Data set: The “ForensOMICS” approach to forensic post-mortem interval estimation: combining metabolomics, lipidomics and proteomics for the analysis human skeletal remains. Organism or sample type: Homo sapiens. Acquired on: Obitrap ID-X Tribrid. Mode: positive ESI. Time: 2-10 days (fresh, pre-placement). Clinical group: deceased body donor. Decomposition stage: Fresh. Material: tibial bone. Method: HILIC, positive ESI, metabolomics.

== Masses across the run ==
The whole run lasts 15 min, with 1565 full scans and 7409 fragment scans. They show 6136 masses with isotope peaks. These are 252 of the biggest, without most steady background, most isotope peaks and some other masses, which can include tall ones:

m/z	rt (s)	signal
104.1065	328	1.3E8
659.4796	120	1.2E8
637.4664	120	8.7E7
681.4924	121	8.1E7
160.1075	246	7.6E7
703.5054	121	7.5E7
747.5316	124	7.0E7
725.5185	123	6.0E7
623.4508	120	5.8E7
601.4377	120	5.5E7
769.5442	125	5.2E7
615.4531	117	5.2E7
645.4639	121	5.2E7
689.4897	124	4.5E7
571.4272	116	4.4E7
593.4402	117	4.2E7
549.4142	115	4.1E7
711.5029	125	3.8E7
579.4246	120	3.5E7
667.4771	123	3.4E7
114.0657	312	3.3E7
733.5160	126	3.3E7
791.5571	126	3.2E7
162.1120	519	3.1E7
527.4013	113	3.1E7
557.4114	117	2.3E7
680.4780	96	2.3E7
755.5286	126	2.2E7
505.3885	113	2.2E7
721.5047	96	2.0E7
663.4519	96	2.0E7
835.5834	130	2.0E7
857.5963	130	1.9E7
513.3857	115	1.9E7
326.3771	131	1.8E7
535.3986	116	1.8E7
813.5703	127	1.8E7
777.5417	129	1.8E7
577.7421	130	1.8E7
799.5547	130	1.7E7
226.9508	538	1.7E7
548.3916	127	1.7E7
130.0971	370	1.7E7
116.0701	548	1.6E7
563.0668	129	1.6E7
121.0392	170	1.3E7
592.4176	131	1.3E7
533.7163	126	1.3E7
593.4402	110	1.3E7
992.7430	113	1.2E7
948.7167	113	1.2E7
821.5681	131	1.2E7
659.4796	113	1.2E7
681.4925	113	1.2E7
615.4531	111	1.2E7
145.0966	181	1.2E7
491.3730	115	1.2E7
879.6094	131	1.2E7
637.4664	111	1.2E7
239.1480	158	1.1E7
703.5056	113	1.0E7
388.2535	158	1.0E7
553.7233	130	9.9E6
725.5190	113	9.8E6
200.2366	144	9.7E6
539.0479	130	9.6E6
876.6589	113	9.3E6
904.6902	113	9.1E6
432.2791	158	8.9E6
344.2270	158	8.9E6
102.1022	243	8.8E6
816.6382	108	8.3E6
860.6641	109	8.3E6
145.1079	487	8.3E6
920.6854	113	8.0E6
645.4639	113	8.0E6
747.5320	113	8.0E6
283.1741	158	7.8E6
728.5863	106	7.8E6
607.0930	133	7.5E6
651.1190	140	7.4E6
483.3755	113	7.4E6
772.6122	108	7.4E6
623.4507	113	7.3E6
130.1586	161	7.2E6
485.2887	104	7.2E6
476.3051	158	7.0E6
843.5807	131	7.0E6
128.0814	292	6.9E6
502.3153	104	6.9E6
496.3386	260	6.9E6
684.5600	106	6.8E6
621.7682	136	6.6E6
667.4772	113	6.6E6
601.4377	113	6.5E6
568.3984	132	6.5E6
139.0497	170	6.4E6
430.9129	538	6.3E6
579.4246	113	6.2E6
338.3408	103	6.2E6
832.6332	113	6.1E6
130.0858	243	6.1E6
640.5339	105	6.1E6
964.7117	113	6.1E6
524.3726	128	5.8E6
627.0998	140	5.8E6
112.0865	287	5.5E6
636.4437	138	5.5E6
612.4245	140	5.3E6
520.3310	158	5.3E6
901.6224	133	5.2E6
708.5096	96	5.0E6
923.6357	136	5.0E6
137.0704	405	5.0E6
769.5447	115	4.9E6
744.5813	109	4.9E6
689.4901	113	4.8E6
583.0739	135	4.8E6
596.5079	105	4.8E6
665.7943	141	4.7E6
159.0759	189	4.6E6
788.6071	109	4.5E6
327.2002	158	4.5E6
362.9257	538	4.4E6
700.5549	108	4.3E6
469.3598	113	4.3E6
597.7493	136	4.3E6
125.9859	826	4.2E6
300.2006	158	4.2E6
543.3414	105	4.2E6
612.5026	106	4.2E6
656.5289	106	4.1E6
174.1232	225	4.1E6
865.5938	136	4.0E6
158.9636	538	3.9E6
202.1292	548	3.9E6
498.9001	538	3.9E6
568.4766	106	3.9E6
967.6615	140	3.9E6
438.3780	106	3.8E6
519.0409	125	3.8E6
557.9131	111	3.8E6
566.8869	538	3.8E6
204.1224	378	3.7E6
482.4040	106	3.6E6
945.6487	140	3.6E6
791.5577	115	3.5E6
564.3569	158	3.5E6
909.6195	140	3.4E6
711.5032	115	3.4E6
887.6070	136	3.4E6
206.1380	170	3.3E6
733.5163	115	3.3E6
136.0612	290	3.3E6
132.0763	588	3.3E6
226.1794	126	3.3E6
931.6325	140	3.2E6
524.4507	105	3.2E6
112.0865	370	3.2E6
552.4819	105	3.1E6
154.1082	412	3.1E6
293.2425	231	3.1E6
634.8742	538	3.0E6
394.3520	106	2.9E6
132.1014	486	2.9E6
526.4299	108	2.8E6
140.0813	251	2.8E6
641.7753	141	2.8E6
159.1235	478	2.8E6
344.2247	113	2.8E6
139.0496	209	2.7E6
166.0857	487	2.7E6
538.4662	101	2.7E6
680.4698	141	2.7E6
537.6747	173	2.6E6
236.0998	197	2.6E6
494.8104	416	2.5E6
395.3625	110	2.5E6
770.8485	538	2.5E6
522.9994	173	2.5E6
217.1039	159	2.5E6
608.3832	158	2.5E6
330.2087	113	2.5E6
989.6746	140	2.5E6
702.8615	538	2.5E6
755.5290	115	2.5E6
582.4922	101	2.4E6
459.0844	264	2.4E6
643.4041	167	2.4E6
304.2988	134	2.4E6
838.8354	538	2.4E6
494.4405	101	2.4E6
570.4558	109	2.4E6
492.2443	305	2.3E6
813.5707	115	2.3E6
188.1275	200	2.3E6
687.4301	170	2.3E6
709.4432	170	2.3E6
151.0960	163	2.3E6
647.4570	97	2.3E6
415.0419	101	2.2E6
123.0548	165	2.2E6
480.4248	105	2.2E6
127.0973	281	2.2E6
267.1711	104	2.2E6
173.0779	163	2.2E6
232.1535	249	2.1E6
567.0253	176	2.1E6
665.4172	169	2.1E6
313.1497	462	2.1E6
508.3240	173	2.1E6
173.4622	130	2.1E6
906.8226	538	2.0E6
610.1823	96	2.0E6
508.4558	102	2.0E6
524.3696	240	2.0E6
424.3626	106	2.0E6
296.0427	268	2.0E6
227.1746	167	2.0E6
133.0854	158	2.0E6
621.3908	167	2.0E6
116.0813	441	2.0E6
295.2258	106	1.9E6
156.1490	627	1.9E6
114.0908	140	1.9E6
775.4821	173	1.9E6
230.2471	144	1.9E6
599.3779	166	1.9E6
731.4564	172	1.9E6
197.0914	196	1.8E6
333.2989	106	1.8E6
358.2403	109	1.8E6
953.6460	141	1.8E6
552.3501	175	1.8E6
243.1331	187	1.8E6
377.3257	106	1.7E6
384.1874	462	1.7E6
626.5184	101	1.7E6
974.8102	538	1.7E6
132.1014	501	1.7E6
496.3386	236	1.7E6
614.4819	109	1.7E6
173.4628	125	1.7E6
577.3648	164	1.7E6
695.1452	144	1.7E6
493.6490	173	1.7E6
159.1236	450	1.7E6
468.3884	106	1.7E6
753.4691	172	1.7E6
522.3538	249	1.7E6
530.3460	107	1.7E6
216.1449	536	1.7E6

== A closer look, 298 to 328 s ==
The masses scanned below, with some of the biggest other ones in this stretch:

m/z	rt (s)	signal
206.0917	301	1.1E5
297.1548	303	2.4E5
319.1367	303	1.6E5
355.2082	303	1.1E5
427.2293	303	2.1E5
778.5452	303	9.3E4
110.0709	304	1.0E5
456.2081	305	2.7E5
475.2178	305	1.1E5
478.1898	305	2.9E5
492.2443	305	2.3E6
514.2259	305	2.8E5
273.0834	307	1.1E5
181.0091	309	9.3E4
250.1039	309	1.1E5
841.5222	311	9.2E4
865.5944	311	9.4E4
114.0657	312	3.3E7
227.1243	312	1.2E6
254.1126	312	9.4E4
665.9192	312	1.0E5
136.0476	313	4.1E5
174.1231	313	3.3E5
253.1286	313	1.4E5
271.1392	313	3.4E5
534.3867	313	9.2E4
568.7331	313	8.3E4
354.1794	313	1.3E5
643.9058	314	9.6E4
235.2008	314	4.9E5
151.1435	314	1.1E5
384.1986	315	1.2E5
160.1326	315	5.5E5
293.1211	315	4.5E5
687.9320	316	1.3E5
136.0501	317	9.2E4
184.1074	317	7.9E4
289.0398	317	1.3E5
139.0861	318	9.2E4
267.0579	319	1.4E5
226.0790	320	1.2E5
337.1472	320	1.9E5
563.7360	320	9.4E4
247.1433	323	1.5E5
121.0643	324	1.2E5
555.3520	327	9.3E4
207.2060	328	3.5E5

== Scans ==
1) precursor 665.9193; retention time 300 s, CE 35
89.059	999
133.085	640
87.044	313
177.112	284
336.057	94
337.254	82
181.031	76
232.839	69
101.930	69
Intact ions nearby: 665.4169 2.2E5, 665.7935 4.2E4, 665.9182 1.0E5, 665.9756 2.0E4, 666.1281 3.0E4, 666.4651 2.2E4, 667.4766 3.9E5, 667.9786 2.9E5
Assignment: Tentative formulas, best first: C14H19BrCl2N3O18+, score 0.13. The spectrum may be mixed.

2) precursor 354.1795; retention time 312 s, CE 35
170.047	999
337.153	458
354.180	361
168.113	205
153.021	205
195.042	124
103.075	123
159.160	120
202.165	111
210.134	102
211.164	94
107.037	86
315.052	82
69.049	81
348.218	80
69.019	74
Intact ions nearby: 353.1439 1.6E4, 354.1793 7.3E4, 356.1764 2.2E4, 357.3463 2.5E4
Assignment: Neutral losses: NH3 to 337.153.

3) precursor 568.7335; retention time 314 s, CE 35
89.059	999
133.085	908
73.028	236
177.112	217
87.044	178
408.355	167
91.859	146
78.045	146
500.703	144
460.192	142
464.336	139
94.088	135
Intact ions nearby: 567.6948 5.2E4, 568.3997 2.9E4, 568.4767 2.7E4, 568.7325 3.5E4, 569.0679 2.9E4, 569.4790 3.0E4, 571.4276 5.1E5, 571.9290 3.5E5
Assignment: Not annotated. The spectrum may be mixed.

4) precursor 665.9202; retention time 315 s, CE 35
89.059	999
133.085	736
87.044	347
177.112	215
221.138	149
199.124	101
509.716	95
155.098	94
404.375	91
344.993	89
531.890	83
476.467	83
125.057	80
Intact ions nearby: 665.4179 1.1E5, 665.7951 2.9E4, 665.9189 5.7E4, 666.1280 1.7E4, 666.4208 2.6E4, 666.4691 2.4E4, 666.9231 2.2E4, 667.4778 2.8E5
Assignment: Unassigned. The spectrum may be mixed.

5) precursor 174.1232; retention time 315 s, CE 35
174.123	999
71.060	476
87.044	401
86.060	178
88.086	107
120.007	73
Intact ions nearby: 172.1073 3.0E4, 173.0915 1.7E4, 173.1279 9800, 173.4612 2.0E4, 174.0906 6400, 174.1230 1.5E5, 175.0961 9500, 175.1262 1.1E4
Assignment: Ion C7H16N3O2+, likely [M+H]+ of C7H15N3O2; structure open. Estimated probability 0.88.
Candidates for C7H15N3O2 [M+H]+, with the chance of each: 7% 4-[[amino(dimethylamino)methylidene]amino]butanoic acid, CN(C)C(N)=NCCCC(=O)O | 3% CN=C(NC)NCCCC(=O)O (in silico) | 90% none of these

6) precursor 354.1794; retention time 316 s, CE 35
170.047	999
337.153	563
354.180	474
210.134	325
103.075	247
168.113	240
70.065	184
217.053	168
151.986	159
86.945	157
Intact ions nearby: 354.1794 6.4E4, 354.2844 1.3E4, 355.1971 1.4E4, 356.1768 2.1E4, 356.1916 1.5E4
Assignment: Neutral losses: NH3 to 337.153.

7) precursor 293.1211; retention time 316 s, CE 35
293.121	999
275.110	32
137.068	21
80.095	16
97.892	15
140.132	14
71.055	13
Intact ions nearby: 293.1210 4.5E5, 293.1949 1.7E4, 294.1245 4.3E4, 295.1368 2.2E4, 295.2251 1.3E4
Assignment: Neutral losses: H2O to 275.110. Best ion formula, uncertain: C11H18N4NaO4+. A better scan would help confirm this.

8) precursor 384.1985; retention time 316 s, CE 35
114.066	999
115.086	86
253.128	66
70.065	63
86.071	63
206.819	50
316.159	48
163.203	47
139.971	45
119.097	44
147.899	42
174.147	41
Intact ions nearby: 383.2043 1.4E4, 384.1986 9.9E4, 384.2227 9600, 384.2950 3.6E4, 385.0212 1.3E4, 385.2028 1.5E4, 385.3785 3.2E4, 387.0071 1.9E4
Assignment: No confident match or formula.

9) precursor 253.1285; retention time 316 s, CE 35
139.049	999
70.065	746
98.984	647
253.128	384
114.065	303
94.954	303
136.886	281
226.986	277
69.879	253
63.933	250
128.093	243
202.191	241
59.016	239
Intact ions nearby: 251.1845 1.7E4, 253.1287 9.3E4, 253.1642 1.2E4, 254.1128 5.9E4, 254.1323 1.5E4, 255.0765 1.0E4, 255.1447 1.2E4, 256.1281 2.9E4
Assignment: Best ion formula, uncertain: C11H17N4O3+. A better scan would help confirm this.

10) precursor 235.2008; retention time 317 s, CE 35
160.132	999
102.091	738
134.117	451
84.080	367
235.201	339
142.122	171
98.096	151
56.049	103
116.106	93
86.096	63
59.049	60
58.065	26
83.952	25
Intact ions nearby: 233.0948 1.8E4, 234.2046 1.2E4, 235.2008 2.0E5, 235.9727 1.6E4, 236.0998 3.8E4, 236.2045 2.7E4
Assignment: [M+H]+ of C11H26N2O3; best candidate, uncertain: 1-[2-[bis(2-hydroxypropyl)amino]ethylamino]propan-2-ol, CC(O)CNCCN(CC(C)O)CC(C)O. Estimated probability 0.60.
Candidates for C11H26N2O3 [M+H]+, with the chance of each: 60% 1-[2-[bis(2-hydroxypropyl)amino]ethylamino]propan-2-ol, CC(O)CNCCN(CC(C)O)CC(C)O | 40% none of these

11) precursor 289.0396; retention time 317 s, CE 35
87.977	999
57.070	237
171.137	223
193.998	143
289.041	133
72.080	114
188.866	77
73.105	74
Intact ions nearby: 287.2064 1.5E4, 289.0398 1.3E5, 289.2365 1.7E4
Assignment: Unknown.

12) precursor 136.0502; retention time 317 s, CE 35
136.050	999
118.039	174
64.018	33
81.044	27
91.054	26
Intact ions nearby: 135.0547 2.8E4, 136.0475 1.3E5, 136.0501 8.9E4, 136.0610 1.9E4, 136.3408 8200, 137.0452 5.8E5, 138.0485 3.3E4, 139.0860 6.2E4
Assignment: Neutral losses: H2O to 118.039. Ion C6H6N3O+, likely [M+H]+ of C6H5N3O; structure open. Estimated probability 0.71.
Candidates for C6H5N3O [M+H]+, with the chance of each: 14% 7H-[1,2]oxazolo[3,4-b]pyridin-3-imine, N=c1onc2[nH]cccc1-2 | 10% 1H-Imidazo[4,5-c]pyridin-4-ol, O=c1[nH]ccc2[nH]cnc12 | 10% 4H-[1,2]oxazolo[4,3-b]pyridin-7-imine, N=c1cc[nH]c2conc12 | 5% 3H-Imidazo[4,5-b]pyridine, 4-oxide, On1cccc2ncnc1-2 | 61% none of these

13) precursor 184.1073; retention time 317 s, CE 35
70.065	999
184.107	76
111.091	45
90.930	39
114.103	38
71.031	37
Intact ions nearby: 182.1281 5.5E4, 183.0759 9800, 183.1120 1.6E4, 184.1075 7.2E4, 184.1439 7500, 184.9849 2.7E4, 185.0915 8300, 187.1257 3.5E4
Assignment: Ion C8H14N3O2+, likely [M+H]+ of C8H13N3O2; structure open. Estimated probability 0.74.

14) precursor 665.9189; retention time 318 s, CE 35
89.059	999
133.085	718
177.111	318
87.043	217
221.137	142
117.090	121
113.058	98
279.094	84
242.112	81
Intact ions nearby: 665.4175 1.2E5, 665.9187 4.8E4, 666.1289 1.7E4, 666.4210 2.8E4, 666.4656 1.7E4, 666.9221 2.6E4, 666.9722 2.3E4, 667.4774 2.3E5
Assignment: No annotation. The spectrum may be mixed.

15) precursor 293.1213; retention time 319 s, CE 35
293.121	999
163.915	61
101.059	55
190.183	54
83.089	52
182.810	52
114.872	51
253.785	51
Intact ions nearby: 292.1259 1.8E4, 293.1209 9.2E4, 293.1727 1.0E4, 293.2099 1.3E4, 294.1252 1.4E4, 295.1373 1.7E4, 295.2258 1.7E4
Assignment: Best ion formula, uncertain: C11H18N4NaO4+. A better scan would help confirm this.

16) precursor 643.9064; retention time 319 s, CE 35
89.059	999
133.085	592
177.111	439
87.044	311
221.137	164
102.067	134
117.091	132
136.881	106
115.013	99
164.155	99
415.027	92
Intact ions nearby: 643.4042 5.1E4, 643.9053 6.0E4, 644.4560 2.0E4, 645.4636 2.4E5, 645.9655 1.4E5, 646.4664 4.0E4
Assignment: No annotation. The spectrum may be mixed.

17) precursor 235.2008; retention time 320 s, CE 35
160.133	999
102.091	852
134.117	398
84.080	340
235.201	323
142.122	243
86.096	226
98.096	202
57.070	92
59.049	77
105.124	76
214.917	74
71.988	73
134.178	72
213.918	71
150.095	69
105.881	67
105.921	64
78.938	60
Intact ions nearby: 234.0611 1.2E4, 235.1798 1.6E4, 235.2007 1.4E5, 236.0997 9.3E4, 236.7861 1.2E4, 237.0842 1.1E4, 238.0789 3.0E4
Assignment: [M+H]+ of C11H26N2O3; best candidate, uncertain: 1-[2-[bis(2-hydroxypropyl)amino]ethylamino]propan-2-ol, CC(O)CNCCN(CC(C)O)CC(C)O. Estimated probability 0.59.
Candidates for C11H26N2O3 [M+H]+, with the chance of each: 59% 1-[2-[bis(2-hydroxypropyl)amino]ethylamino]propan-2-ol, CC(O)CNCCN(CC(C)O)CC(C)O | 41% none of these

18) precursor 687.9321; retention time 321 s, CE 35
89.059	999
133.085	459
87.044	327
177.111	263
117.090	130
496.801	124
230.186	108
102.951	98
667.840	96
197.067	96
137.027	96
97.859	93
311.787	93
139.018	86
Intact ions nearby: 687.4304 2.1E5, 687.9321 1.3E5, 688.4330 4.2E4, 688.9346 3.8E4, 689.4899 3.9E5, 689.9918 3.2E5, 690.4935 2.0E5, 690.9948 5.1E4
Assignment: No confident match or formula. The spectrum may be mixed.

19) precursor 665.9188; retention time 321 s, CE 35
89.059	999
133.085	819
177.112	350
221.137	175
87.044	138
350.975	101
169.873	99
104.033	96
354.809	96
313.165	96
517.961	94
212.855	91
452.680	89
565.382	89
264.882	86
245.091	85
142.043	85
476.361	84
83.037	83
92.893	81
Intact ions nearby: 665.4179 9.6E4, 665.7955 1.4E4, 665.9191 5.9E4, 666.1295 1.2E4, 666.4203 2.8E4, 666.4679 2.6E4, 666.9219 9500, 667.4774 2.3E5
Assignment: Unknown. The spectrum may be mixed.

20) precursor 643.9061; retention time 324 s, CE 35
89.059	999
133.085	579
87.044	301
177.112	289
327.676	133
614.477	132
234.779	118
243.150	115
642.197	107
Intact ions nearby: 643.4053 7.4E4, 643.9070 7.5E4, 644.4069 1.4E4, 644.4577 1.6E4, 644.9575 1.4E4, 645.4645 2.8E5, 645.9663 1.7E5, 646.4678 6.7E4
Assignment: Unknown. The spectrum may be mixed.

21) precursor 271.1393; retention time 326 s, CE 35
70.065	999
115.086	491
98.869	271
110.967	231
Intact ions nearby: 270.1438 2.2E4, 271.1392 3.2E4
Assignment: Best ion formula, uncertain: C11H19N4O4+. Estimated probability 0.89.
Candidates for C11H18N4O4 [M+H]+, with the chance of each: 10% C=C(N)C(=O)NC(CO)C(=O)N1CCCC1C(N)=O (in silico) | 90% none of these

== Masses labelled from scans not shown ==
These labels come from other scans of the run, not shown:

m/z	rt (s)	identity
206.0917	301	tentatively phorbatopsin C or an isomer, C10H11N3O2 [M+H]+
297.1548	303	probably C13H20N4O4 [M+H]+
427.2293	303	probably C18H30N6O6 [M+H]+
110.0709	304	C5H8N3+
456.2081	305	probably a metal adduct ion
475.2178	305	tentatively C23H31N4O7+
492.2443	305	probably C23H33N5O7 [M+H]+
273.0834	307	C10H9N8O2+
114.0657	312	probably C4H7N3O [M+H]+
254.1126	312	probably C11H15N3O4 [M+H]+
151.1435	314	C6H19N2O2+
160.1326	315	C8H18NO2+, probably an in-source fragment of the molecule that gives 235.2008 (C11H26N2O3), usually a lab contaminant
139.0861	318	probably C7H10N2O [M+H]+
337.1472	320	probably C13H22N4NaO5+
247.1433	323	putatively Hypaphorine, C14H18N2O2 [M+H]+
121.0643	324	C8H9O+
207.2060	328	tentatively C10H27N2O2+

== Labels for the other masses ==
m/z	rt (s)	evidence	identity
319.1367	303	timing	probably [M+Na]+ of the molecule that gives 297.1548 (C13H20N4O4)
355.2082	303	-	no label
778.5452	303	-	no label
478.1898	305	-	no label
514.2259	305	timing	probably [M+Na]+ of the molecule that gives 492.2443 (C23H33N5O7)
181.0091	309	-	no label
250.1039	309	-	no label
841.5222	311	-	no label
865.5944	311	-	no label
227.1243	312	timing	probably [2M+H]+ of the molecule that gives 114.0657 (C4H7N3O)
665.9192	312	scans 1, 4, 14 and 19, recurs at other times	no label (perhaps background, or a peak's tail)
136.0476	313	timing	probably [M+Na]+ of the molecule that gives 114.0657 (C4H7N3O)
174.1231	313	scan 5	probably C7H15N3O2 [M+H]+
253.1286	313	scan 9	tentatively C11H17N4O3+
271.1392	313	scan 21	tentatively C11H19N4O4+
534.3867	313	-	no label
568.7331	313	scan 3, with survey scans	probably an isotope peak of 568.3985
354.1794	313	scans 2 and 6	no label
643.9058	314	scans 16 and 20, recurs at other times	no label (perhaps background, or a peak's tail)
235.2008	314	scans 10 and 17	tentatively 1-[2-[bis(2-hydroxypropyl)amino]ethylamino]propan-2-ol, C11H26N2O3 [M+H]+, usually a lab contaminant
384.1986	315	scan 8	no label
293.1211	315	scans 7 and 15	tentatively C11H18N4NaO4+
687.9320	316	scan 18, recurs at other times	no label (perhaps background, or a peak's tail)
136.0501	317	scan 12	probably C6H5N3O [M+H]+
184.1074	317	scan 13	probably C8H13N3O2 [M+H]+
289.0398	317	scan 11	no label
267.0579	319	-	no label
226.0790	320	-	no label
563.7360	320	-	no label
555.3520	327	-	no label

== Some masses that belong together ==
- At 303 s, 2 masses probably come from one molecule, C13H20N4O4: 297.1548 [M+H]+ and 319.1367 [M+Na]+.
- At 305 s, 2 masses probably come from one molecule, C23H33N5O7: 492.2443 [M+H]+ and 514.2259 [M+Na]+.
- At 312 s, 3 masses probably come from one molecule, C4H7N3O: 114.0657 [M+H]+, 136.0476 [M+Na]+ and 227.1243 [2M+H]+.
- At 314 s, 2 masses probably come from one molecule, tentatively 1-[2-[bis(2-hydroxypropyl)amino]ethylamino]propan-2-ol (C11H26N2O3), usually a lab contaminant: 235.2008 [M+H]+ and 160.1326 fragment.